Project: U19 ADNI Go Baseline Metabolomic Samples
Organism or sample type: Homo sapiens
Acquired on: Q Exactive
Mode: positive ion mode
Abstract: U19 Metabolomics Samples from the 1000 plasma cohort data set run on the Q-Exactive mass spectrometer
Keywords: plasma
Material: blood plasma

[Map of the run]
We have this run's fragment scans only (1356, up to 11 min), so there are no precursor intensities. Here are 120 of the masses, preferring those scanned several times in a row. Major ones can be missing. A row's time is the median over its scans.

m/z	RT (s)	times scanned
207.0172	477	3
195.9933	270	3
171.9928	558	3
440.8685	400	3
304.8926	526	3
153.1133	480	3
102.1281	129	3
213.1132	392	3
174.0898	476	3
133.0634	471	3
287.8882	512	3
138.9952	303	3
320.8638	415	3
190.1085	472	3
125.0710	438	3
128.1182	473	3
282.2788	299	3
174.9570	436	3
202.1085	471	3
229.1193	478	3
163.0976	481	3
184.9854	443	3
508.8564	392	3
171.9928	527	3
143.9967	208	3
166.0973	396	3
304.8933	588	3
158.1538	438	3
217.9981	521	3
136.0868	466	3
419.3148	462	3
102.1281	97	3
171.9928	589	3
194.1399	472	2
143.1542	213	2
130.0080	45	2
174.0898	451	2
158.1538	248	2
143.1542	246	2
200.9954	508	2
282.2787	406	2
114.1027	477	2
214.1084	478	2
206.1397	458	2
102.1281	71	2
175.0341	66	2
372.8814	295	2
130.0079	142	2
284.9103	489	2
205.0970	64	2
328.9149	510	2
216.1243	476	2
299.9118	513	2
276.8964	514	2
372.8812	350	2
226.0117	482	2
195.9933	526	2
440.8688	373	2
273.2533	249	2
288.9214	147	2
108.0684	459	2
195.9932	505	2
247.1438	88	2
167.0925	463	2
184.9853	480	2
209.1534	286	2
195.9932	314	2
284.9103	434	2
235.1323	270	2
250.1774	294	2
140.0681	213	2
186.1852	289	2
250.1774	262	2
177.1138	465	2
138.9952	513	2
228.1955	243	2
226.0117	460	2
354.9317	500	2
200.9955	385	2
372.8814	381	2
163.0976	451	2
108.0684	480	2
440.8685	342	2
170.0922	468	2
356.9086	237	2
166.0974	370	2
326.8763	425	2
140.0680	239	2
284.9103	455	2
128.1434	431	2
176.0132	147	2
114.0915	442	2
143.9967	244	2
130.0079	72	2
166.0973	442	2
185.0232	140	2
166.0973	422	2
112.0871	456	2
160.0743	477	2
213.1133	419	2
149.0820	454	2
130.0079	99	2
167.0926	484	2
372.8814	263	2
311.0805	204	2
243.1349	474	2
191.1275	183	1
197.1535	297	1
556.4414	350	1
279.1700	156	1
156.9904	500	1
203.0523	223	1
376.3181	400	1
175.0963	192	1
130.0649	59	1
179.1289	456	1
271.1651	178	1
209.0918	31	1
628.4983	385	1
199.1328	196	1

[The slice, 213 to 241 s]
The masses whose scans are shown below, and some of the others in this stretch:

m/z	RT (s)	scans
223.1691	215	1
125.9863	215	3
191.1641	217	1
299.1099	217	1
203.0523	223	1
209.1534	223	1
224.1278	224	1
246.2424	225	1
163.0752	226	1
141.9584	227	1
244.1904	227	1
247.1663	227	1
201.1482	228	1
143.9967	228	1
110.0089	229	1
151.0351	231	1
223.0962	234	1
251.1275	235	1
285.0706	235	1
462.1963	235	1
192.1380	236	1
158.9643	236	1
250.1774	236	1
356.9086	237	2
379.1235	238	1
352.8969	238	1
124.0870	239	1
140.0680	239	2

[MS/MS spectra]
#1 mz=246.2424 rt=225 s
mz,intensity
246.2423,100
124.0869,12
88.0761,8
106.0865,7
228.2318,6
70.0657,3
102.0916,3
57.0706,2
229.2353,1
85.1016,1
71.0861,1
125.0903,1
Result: Losses from the precursor: H2O to 228.2318. Ion formula C14H32NO2+; adduct and structure open. Likely class: Fatty Acyls.

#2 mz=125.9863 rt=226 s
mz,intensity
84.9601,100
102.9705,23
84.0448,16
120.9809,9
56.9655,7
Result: Likely calcium adduct ion: CaC3H4NO2+.

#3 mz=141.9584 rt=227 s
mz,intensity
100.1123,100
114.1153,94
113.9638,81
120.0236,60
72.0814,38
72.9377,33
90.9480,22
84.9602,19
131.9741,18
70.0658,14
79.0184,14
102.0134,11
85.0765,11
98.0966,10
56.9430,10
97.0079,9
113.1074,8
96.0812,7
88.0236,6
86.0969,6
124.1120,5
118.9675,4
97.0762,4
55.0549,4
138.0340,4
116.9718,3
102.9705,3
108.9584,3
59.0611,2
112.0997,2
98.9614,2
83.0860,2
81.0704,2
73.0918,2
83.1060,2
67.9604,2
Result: Likely iron adduct ion: FeC3H4NO2+.

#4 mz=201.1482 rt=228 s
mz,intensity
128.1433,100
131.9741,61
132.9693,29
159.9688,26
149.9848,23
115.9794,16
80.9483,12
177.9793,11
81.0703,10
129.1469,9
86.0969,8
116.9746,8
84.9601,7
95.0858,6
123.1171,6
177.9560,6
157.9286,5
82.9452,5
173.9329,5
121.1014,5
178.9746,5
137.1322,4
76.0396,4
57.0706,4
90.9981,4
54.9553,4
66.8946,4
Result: Ion formula C11H21O3+; adduct and structure open. A better scan would help confirm this. Some main peaks are unassigned, so the spectrum may be mixed.

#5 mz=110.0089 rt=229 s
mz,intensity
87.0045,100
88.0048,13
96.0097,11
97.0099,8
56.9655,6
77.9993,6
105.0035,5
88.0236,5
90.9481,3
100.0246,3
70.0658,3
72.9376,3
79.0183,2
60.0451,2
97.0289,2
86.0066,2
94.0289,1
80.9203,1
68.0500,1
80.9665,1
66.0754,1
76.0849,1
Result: Likely magnesium adduct ion: MgC3H4NO2+.

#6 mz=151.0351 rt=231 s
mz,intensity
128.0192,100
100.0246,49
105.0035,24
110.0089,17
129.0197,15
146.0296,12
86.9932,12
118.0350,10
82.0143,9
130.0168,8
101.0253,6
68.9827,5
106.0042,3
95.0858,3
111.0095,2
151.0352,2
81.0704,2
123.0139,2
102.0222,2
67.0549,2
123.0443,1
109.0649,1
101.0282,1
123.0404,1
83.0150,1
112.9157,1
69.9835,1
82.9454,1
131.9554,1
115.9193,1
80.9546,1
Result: Likely magnesium adduct ion: MgC5H7N2O2+.

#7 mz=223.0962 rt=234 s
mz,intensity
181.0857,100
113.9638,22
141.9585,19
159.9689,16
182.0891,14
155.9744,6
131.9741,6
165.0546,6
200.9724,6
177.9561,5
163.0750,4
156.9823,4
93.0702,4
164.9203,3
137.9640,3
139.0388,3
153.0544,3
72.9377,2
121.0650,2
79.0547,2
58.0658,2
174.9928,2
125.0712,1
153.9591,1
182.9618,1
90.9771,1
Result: Losses from the precursor: C2H2O to 181.0857. C12H15O4+; most likely C12H14O4 as [M+H]+. No structure assigned.
Chance of each structure:
- CMPF, CCCc1oc(CCC(=O)O)c(C(=O)O)c1C as [M+H-H2O]+: 10%
- (5-hydroxy-4-methoxy-2-prop-1-enylphenyl) acetate, CC=Cc1cc(OC)c(O)cc1OC(C)=O as [M+H]+: 5%
- 6-hydroxy-7-methoxy-4,4-dimethyl-3H-chromen-2-one, COc1cc2c(cc1O)C(C)(C)CC(=O)O2 as [M+H]+: 3%
- 5,7-dimethoxy-4-methyl-3,4-dihydrochromen-2-one, COc1cc(OC)c2c(c1)OC(=O)CC2C as [M+H]+: 3%
- something else: 79%

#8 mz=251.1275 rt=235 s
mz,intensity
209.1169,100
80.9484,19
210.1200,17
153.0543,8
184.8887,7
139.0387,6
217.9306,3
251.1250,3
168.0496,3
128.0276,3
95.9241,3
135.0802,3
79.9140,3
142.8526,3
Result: Losses from the precursor: C2H2O to 209.1169. Best ion formula, uncertain: C14H19O4+. This ion alone may not settle the call.

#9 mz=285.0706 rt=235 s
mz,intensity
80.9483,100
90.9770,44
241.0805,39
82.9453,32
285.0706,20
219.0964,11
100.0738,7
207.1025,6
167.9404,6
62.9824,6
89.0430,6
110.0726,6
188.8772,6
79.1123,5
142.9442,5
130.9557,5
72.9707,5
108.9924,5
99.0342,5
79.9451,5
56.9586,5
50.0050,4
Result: Likely inorganic or metal-containing ion. A better scan would help confirm this.

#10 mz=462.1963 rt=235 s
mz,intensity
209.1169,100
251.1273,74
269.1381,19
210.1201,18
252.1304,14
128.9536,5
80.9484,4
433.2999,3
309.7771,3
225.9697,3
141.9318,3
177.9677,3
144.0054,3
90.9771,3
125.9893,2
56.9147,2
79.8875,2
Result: Best ion formula, uncertain: C20H32NO11+. A better scan would help confirm this.

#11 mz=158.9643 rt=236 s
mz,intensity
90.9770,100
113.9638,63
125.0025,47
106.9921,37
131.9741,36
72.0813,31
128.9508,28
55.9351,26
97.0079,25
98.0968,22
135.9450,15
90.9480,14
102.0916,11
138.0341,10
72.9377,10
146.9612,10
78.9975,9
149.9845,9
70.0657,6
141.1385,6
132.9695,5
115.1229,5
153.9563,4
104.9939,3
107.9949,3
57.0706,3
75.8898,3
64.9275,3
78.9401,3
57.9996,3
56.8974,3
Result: Likely salt cluster ion. A better scan would help confirm this.

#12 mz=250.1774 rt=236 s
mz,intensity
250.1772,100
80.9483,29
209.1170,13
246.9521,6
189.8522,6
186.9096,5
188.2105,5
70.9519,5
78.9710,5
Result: Ion formula C13H25NNaO2+; adduct and structure open. This ion alone may not settle the call.

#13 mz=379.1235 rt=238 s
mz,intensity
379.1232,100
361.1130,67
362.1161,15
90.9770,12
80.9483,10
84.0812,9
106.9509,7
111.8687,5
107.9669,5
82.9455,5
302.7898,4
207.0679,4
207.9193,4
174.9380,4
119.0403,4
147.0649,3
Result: Losses from the precursor: H2O to 361.1130. [M+H]+ of C17H16F6N2O, probably mefloquine, OC(c1cc(C(F)(F)F)nc2c(C(F)(F)F)cccc12)C1CCCCN1.
Chance of each structure for C17H16F6N2O [M+H]+:
- mefloquine, OC(c1cc(C(F)(F)F)nc2c(C(F)(F)F)cccc12)C1CCCCN1: 79%
- something else: 21%

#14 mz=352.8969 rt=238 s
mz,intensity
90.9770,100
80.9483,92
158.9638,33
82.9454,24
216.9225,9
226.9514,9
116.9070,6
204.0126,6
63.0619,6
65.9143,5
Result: Likely inorganic or metal-containing ion.

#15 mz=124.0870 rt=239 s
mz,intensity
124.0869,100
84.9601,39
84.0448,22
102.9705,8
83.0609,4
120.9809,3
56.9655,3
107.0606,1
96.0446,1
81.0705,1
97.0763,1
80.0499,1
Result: Best ion formula, uncertain: C6H10N3+. This spectrum alone may not be enough to confirm it.

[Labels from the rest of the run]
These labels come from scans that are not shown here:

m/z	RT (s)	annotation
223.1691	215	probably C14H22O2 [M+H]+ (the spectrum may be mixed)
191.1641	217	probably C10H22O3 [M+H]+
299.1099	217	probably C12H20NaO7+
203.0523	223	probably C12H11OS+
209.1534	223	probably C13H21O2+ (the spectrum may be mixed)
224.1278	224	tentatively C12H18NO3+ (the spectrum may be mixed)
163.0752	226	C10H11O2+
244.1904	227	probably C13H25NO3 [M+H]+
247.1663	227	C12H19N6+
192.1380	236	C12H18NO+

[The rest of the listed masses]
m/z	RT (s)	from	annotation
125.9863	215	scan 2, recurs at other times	probably a calcium adduct ion (perhaps background, or a peak's tail)
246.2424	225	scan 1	C14H32NO2+
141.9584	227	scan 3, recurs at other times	probably an iron adduct ion (perhaps background, or a peak's tail)
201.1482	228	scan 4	probably C11H21O3+ (the spectrum may be mixed)
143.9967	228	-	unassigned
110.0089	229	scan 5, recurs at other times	probably a magnesium adduct ion (perhaps background, or a peak's tail)
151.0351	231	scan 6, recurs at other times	probably a magnesium adduct ion (perhaps background, or a peak's tail)
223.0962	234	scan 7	probably C12H14O4 [M+H]+
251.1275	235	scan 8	tentatively C14H19O4+
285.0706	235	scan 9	probably an inorganic or metal-containing ion
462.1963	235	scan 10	tentatively C20H32NO11+
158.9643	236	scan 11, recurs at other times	probably a salt cluster ion (perhaps background, or a peak's tail)
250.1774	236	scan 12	probably C13H25NNaO2+
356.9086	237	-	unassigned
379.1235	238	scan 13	likely mefloquine, C17H16F6N2O [M+H]+
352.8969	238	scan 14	probably an inorganic or metal-containing ion
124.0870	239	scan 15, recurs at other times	tentatively C6H10N3+ (perhaps background, or a peak's tail)
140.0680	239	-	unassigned